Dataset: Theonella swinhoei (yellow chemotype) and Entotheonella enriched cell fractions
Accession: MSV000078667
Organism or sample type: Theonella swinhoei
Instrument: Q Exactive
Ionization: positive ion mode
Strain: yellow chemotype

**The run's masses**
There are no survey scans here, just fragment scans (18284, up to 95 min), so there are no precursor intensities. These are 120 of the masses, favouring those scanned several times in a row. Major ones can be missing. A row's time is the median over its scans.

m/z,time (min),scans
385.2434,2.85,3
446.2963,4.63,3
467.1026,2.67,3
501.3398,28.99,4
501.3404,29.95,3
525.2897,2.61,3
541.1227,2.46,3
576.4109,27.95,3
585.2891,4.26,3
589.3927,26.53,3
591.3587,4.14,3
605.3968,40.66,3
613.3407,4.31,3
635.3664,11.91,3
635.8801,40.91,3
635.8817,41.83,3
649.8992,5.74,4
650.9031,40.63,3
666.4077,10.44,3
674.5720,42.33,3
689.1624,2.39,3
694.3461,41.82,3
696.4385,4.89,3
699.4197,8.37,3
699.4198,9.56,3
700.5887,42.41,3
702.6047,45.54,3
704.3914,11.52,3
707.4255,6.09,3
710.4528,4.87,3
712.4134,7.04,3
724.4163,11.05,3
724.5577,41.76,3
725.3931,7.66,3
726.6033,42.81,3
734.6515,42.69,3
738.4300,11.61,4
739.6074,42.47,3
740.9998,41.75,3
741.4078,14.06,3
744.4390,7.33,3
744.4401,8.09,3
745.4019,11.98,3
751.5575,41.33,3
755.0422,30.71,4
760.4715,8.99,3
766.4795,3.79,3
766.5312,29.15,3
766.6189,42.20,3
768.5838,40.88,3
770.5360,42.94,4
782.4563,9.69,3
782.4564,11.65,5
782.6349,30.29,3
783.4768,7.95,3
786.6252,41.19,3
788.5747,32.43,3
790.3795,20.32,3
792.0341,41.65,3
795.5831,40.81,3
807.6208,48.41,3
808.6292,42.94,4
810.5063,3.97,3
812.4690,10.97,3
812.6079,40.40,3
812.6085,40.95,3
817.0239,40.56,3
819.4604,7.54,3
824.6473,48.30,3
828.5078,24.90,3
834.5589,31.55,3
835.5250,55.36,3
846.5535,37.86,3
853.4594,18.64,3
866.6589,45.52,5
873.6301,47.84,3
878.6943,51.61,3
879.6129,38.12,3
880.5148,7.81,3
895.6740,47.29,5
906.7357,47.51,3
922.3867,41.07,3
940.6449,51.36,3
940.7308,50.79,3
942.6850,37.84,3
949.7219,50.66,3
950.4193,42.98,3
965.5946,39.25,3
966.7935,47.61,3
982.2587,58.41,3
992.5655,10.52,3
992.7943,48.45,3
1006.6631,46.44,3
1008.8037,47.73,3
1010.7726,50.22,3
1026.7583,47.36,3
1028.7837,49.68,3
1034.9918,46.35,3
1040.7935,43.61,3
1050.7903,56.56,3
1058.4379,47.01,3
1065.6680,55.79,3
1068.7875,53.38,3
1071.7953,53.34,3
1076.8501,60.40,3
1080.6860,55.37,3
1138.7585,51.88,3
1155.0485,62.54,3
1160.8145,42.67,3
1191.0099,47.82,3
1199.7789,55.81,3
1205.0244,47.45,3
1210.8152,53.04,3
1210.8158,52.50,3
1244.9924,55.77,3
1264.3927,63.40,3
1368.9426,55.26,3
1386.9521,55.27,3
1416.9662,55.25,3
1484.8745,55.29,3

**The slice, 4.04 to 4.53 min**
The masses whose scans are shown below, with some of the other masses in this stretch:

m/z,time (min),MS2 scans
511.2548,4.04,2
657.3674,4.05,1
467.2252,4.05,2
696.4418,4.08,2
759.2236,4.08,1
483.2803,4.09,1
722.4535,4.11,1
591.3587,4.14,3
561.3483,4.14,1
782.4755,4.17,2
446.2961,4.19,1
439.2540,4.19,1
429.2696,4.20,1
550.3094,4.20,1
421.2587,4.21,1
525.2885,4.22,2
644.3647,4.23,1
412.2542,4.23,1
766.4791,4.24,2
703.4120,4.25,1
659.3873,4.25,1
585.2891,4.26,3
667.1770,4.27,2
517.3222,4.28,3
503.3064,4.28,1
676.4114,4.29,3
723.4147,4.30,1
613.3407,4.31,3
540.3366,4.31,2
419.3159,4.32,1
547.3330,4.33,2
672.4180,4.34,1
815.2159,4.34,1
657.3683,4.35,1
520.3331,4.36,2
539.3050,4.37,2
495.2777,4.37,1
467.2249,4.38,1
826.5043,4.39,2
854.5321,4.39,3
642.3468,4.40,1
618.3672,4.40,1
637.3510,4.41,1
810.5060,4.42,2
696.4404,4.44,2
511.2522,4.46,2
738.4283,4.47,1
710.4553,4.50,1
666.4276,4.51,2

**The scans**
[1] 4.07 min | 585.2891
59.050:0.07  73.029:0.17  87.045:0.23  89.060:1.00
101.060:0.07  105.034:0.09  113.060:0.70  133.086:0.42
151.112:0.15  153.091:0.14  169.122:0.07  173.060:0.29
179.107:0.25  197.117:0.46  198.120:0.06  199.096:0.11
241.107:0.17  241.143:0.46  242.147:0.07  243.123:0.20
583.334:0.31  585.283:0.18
[M+K]+ of C24H50O13, probably dodecaethylene glycol, OCCOCCOCCOCCOCCOCCOCCOCCOCCOCCOCCOCCO. Estimated probability 0.75. Class: Organooxygen compounds. This ion alone may not settle the call.
Peak assignments:
- 243.123 C12H19O5+
- 241.143 C13H21O4+
- 241.107 C12H17O5+
- 199.096 C10H15O4+
- 197.117 C11H17O3+
- 179.107 C11H15O2+
- 169.122 C10H17O2+
- 153.091 C9H13O2+
- 151.112 C10H15O+
- 113.060 C6H9O2+
- 105.034 C7H5O+
- 101.060 C5H9O2+
- 89.060 C4H9O2+ from *CCOCCO
- 87.045 C4H7O2+
- 73.029 C3H5O2+
- 59.050 C3H7O+

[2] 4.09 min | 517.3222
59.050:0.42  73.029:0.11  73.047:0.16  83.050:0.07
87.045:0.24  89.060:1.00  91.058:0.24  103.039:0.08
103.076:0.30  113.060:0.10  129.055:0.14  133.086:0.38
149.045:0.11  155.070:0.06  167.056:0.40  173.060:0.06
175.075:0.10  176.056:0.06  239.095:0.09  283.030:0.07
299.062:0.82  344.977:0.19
C23H49O12+; most likely C23H48O12 as [M+H]+. No structure assigned. Estimated probability 0.71.
Chance of each structure for C23H48O12 [M+H]+:
- 0.45 COCCOCCOCCOCCOCCOCCOCCOCCOCCOCCOCCO
- 0.55 none of these
Peak assignments:
- 239.095 C12H15O5+
- 175.075 C11H11O2+
- 167.056 C5H11O6+
- 155.070 C8H11O3+
- 149.045 C5H9O5+
- 129.055 C6H9O3+
- 113.060 C6H9O2+
- 103.076 C5H11O2+
- 103.039 C4H7O3+
- 89.060 C4H9O2+
- 87.045 C4H7O2+
- 83.050 C5H7O+
- 73.029 C3H5O2+
- 59.050 C3H7O+

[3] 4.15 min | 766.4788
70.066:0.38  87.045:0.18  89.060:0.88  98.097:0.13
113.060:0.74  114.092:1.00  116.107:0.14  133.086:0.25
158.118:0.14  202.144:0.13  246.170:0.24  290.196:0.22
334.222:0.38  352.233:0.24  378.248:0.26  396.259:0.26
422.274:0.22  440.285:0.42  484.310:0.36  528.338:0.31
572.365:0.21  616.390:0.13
By mass alone: 98.097 C6H12N+, 89.060 C4H9O2+, 87.045 C4H7O2+, 70.066 C4H8N+. Commonly read as 89.060 (polyethylene glycol unit), 70.066 (proline immonium), though other structures fit. No confident formula. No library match.

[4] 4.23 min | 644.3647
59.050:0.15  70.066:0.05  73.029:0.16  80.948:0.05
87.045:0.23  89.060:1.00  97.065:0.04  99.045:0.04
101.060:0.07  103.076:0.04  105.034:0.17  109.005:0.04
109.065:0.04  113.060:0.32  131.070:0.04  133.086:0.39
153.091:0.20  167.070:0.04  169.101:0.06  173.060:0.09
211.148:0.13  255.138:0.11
Tentative composition C28H50N7O10+. This spectrum alone may not be enough to confirm it. Estimated probability 0.53.
Peak assignments:
- 211.148 C16H19+
- 169.101 C13H13+
- 153.091 C9H13O2+
- 131.070 C6H11O3+
- 113.060 C6H9O2+
- 109.065 C7H9O+
- 109.005 C4HN2O2+
- 105.034 C7H5O+
- 103.076 C5H11O2+
- 101.060 C5H9O2+
- 89.060 C4H9O2+
- 87.045 C4H7O2+
- 73.029 C3H5O2+
- 70.066 C4H8N+
- 59.050 C3H7O+

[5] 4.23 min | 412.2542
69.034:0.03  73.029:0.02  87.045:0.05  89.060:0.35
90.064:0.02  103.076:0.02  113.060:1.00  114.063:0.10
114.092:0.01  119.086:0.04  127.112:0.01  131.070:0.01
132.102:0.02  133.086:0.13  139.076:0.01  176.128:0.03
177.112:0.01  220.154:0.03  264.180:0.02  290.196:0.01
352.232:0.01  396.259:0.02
By mass alone: 89.060 C4H9O2+, 87.045 C4H7O2+. Commonly read as 89.060 (polyethylene glycol unit), though other structures fit. Candidate ion formulas, none certain: C18H38NO9+ 0.40. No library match.

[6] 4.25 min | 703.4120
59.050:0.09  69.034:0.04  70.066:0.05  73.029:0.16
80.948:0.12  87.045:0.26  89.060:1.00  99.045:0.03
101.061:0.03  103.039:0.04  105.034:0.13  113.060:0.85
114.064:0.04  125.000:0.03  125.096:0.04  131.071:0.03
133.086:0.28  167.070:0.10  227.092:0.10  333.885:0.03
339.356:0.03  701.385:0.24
Tentative composition C32H63O16+. Estimated probability 0.61.
Chance of each structure for C32H62O16 [M+H]+:
- 0.31 C=C(C)C(=O)OCCOCCOCCOCCOCCOCCOCCOCCOCCOCCOCCOCCOCCOCCO
- 0.69 none of these
Peak assignments:
- 227.092 C11H15O5+
- 167.070 C9H11O3+
- 113.060 C6H9O2+
- 105.034 C7H5O+
- 89.060 C4H9O2+
- 87.045 C4H7O2+
- 73.029 C3H5O2+
- 69.034 C4H5O+
- 59.050 C3H7O+

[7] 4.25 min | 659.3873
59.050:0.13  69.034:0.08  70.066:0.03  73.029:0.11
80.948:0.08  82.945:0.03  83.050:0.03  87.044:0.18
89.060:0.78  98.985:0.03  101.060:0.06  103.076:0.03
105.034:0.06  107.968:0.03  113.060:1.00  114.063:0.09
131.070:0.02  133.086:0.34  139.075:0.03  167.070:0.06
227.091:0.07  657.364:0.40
Tentative composition C30H59O15+. This ion alone may not settle the call. Estimated probability 0.68.
Peak assignments:
- 227.091 C11H15O5+
- 167.070 C9H11O3+
- 113.060 C6H9O2+
- 105.034 C7H5O+
- 101.060 C5H9O2+
- 89.060 C4H9O2+
- 87.044 C4H7O2+
- 73.029 C3H5O2+
- 69.034 C4H5O+
- 59.050 C3H7O+

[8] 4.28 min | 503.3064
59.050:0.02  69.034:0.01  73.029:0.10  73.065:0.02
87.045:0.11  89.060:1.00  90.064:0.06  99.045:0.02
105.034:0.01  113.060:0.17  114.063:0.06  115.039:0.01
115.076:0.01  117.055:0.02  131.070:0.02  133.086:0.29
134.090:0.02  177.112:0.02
Formula C22H46O12, ion [M+H]+. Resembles undecaethylene glycol (OCCOCCOCCOCCOCCOCCOCCOCCOCCOCCOCCO) but not peak for peak; possibly an isomer. (Organic oxygen compounds / Organooxygen compounds).
Peak assignments:
- 177.112 C8H17O4+
- 131.070 C6H11O3+
- 89.060 C4H9O2+
- 87.045 C4H7O2+

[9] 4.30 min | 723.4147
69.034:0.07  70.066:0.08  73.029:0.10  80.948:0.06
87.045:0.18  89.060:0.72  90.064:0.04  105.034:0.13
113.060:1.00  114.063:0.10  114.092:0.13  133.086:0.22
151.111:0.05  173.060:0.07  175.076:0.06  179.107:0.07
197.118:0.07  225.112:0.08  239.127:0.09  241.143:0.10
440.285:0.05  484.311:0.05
By mass alone: 89.060 C4H9O2+, 87.045 C4H7O2+, 73.029 C3H5O2+, 70.066 C4H8N+. Commonly read as 89.060 (polyethylene glycol unit), though other structures fit. No confident formula. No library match.

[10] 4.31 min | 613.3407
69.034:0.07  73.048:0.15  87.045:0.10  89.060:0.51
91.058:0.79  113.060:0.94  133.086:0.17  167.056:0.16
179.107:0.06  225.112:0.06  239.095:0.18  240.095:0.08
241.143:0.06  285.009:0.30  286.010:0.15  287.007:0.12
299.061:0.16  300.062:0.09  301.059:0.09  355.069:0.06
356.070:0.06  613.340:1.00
[M+Na]+ of C26H54O14, probably HO-PEG13-OH, OCCOCCOCCOCCOCCOCCOCCOCCOCCOCCOCCOCCOCCO. This ion alone may not settle the call. Estimated probability 0.88.
Peak assignments:
- 613.340 precursor
- 239.095 C12H15O5+
- 167.056 C5H11O6+
- 113.060 C6H9O2+
- 89.060 C4H9O2+ from *CCOCCO
- 87.045 C4H7O2+
- 69.034 C4H5O+

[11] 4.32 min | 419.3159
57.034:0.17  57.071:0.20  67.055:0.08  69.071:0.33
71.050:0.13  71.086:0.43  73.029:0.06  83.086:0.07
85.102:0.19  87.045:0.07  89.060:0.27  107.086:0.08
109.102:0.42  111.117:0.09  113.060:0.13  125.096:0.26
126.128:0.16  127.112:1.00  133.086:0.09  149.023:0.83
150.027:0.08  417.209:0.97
C26H43O4+; most likely C26H42O4 as [M+H]+. No structure assigned. Estimated probability 0.85. Class: Benzene and substituted derivatives. This scan alone may not settle the call.
Peak assignments:
- 127.112 C8H15O+
- 125.096 C8H13O+
- 113.060 C6H9O2+
- 111.117 C8H15+
- 109.102 C8H13+
- 107.086 C8H11+
- 87.045 C4H7O2+
- 85.102 C6H13+
- 83.086 C6H11+
- 73.029 C3H5O2+
- 71.086 C5H11+
- 71.050 C4H7O+
- 69.071 C5H9+
- 67.055 C5H7+
- 57.071 C4H9+
- 57.034 C3H5O+

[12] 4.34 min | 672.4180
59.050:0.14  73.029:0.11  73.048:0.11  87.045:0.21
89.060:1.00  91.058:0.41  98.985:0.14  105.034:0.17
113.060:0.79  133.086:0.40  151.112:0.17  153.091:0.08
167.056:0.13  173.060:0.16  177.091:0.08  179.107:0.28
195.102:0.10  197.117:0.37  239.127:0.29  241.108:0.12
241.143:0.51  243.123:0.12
Tentative composition C31H62NO14+. Estimated probability 0.61.
Peak assignments:
- 243.123 C12H19O5+
- 241.143 C13H21O4+
- 241.108 C12H17O5+
- 239.127 C13H19O4+
- 197.117 C11H17O3+
- 195.102 C11H15O3+
- 179.107 C11H15O2+
- 177.091 C11H13O2+
- 167.056 C5H11O6+
- 153.091 C9H13O2+
- 151.112 C10H15O+
- 113.060 C6H9O2+
- 105.034 C7H5O+
- 89.060 C4H9O2+
- 87.045 C4H7O2+
- 73.029 C3H5O2+
- 59.050 C3H7O+

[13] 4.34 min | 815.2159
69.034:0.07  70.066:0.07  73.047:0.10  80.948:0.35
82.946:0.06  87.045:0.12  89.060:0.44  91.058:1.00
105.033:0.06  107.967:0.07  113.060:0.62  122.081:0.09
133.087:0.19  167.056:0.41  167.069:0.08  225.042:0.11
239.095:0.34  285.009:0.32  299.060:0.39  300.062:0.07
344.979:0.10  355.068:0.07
By mass alone: 122.081 C4H12NO3+, 89.060 C4H9O2+, 87.045 C4H7O2+, 70.066 C4H8N+. Commonly read as 89.060 (polyethylene glycol unit), though other structures fit. No confident formula. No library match.

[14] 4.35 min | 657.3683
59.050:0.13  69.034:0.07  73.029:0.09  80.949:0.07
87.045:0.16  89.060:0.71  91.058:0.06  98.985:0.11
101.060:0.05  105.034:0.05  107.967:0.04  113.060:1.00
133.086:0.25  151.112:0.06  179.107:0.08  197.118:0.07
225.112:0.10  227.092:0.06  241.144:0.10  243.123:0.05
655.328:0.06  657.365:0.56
[M+Na]+ of C28H58O15; best candidate, uncertain: HO-PEG14-OH, OCCOCCOCCOCCOCCOCCOCCOCCOCCOCCOCCOCCOCCOCCO. This ion alone may not settle the call. Estimated probability 0.58.
Peak assignments:
- 657.365 precursor
- 113.060 C6H9O2+
- 105.034 C7H5O+
- 101.060 C5H9O2+
- 89.060 C4H9O2+
- 87.045 C4H7O2+
- 73.029 C3H5O2+
- 69.034 C4H5O+
- 59.050 C3H7O+

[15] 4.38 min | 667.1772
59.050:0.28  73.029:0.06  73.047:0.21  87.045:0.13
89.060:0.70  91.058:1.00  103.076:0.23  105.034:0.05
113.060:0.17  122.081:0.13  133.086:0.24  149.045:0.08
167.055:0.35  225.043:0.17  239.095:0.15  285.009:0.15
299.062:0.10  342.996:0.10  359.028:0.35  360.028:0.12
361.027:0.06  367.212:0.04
Likely siloxane background ion. This scan alone may not settle the call. Estimated probability 0.93.

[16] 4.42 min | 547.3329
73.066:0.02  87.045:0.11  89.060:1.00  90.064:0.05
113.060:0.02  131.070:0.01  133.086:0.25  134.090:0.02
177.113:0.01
[M+H]+ of C24H50O13, probably dodecaethylene glycol, OCCOCCOCCOCCOCCOCCOCCOCCOCCOCCOCCOCCO. Estimated probability 0.84.
Chance of each structure for C24H50O13 [M+H]+:
- 0.84 dodecaethylene glycol, OCCOCCOCCOCCOCCOCCOCCOCCOCCOCCOCCOCCO
- 0.16 none of these
Peak assignments:
- 89.060 C4H9O2+ from *CCOCCO
- 87.045 C4H7O2+

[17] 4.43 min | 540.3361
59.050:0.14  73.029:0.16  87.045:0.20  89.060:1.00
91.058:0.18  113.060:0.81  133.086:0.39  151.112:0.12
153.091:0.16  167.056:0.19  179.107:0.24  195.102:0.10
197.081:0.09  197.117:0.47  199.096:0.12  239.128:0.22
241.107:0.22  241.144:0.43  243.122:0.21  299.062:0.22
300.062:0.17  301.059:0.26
Tentative composition C25H50NO11+. Estimated probability 0.65.
Peak assignments:
- 243.122 C12H19O5+
- 241.144 C13H21O4+
- 241.107 C12H17O5+
- 239.128 C13H19O4+
- 199.096 C10H15O4+
- 197.117 C11H17O3+
- 197.081 C10H13O4+
- 195.102 C11H15O3+
- 179.107 C11H15O2+
- 167.056 C5H11O6+
- 153.091 C9H13O2+
- 151.112 C10H15O+
- 113.060 C6H9O2+
- 89.060 C4H9O2+
- 87.045 C4H7O2+
- 73.029 C3H5O2+
- 59.050 C3H7O+

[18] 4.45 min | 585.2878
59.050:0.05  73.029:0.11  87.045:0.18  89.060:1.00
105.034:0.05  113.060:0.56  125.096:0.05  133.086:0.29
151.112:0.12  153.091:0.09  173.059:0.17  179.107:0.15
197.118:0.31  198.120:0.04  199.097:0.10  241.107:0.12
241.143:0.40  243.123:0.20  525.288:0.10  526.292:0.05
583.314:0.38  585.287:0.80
[M+K]+ of C24H50O13, probably dodecaethylene glycol, OCCOCCOCCOCCOCCOCCOCCOCCOCCOCCOCCOCCO. Estimated probability 0.73. Class: Organooxygen compounds. This ion alone may not settle the call.
Peak assignments:
- 585.287 precursor
- 243.123 C12H19O5+
- 241.143 C13H21O4+
- 241.107 C12H17O5+
- 199.097 C10H15O4+
- 197.118 C11H17O3+
- 179.107 C11H15O2+
- 153.091 C9H13O2+
- 151.112 C10H15O+
- 125.096 C8H13O+
- 113.060 C6H9O2+
- 105.034 C7H5O+
- 89.060 C4H9O2+ from *CCOCCO
- 87.045 C4H7O2+
- 73.029 C3H5O2+
- 59.050 C3H7O+

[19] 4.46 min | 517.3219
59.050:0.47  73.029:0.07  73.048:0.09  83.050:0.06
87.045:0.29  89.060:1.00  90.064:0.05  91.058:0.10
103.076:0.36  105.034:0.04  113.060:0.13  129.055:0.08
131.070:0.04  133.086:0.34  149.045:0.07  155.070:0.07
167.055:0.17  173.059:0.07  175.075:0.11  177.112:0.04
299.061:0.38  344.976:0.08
C23H49O12+; most likely C23H48O12 as [M+H]+. No structure assigned. Estimated probability 0.72.
Chance of each structure for C23H48O12 [M+H]+:
- 0.45 COCCOCCOCCOCCOCCOCCOCCOCCOCCOCCOCCO
- 0.55 none of these
Peak assignments:
- 177.112 C8H17O4+
- 175.075 C11H11O2+
- 167.055 C5H11O6+
- 155.070 C8H11O3+
- 149.045 C5H9O5+
- 131.070 C6H11O3+
- 129.055 C6H9O3+
- 113.060 C6H9O2+
- 103.076 C5H11O2+
- 89.060 C4H9O2+
- 87.045 C4H7O2+
- 83.050 C5H7O+
- 73.029 C3H5O2+
- 59.050 C3H7O+

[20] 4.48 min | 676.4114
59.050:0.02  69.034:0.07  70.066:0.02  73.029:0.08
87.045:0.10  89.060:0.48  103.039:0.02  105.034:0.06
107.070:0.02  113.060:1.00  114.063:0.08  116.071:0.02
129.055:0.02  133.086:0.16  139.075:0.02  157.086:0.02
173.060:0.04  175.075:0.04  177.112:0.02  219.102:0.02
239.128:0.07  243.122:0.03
C30H62NO15+; most likely C30H58O15 as [M+NH4]+. No structure assigned. Estimated probability 0.71.
Chance of each structure for C30H58O15 [M+NH4]+:
- 0.59 C=C(C)C(=O)OCCOCCOCCOCCOCCOCCOCCOCCOCCOCCOCCOCCOCCO
- 0.41 none of these
Peak assignments:
- 239.128 C13H19O4+
- 175.075 C11H11O2+
- 113.060 C6H9O2+
- 105.034 C7H5O+
- 89.060 C4H9O2+
- 87.045 C4H7O2+
- 73.029 C3H5O2+
- 69.034 C4H5O+

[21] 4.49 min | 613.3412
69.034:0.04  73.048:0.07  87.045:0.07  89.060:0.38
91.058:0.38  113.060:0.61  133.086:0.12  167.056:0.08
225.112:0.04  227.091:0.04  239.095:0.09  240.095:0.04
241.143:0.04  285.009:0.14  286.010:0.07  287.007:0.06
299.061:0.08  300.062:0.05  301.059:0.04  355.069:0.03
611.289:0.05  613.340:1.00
[M+Na]+ of C26H54O14, probably HO-PEG13-OH, OCCOCCOCCOCCOCCOCCOCCOCCOCCOCCOCCOCCOCCO. Estimated probability 0.89. Class: Organooxygen compounds. This ion alone may not settle the call.
Peak assignments:
- 613.340 precursor
- 239.095 C12H15O5+
- 167.056 C5H11O6+
- 113.060 C6H9O2+
- 89.060 C4H9O2+ from *CCOCCO
- 87.045 C4H7O2+
- 69.034 C4H5O+

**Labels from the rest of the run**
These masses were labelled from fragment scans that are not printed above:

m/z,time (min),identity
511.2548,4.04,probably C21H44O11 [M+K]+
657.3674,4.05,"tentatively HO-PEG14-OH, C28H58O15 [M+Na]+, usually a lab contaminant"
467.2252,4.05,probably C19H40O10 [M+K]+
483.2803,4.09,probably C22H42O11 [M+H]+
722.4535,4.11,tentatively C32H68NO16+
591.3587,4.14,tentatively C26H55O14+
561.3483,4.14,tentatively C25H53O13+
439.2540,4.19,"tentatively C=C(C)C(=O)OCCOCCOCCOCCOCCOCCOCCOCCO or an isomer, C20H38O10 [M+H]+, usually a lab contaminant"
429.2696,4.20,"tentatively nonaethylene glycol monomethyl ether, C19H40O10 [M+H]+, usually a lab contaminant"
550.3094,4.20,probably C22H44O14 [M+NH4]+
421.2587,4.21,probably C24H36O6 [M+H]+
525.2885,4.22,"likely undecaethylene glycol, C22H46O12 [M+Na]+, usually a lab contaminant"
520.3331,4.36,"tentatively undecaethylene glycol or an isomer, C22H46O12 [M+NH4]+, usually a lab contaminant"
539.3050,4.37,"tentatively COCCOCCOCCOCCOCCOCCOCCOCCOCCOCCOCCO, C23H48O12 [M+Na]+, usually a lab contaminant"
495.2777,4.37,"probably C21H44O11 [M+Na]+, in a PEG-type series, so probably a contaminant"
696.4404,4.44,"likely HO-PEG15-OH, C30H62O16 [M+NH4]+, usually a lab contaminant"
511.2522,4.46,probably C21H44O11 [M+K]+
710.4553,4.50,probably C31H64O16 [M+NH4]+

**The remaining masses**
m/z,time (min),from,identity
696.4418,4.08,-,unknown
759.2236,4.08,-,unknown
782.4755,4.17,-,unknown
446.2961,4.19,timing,"probably [M+NH4]+ of the molecule that gives 429.2696 (tentatively nonaethylene glycol monomethyl ether), usually a lab contaminant"
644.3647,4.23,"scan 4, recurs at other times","tentatively C28H50N7O10+ (perhaps background, or a peak's tail)"
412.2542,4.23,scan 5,unknown
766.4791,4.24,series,"probably an ethoxylated polymer, one of a series with steps of C2H4O"
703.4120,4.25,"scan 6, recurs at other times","tentatively C32H63O16+ (perhaps background, or a peak's tail)"
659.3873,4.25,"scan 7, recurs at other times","tentatively C30H59O15+ (perhaps background, or a peak's tail)"
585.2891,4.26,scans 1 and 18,"likely dodecaethylene glycol, C24H50O13 [M+K]+, usually a lab contaminant"
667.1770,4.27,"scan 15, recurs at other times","probably a siloxane background ion (perhaps background, or a peak's tail)"
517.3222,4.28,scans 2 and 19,probably C23H48O12 [M+H]+
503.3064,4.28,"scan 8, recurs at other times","tentatively undecaethylene glycol or an isomer, C22H46O12 [M+H]+, usually a lab contaminant (perhaps background, or a peak's tail)"
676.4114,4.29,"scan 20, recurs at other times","probably C30H58O15 [M+NH4]+ (perhaps background, or a peak's tail)"
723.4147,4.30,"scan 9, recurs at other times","unknown (perhaps background, or a peak's tail)"
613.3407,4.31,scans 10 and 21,"likely HO-PEG13-OH, C26H54O14 [M+Na]+, usually a lab contaminant"
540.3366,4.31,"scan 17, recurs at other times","tentatively C25H50NO11+ (perhaps background, or a peak's tail)"
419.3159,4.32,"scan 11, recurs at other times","probably C26H42O4 [M+H]+ (perhaps background, or a peak's tail)"
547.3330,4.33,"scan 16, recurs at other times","likely dodecaethylene glycol, C24H50O13 [M+H]+, usually a lab contaminant (perhaps background, or a peak's tail)"
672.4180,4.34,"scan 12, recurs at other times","tentatively C31H62NO14+ (perhaps background, or a peak's tail)"
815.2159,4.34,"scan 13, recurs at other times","unknown (perhaps background, or a peak's tail)"
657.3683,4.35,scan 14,"tentatively HO-PEG14-OH, C28H58O15 [M+Na]+, usually a lab contaminant"
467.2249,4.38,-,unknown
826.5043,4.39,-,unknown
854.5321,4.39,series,"probably an ethoxylated polymer, one of a series with steps of C2H4O"
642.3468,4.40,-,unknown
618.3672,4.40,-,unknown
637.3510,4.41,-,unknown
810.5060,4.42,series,"probably an ethoxylated polymer, one of a series with steps of C2H4O"
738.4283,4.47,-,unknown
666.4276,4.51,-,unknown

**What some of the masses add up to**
- At 4.20 min, 2 masses probably come from one molecule, tentatively nonaethylene glycol monomethyl ether (C19H40O10), usually a lab contaminant: 429.2696 [M+H]+ and 446.2961 [M+NH4]+.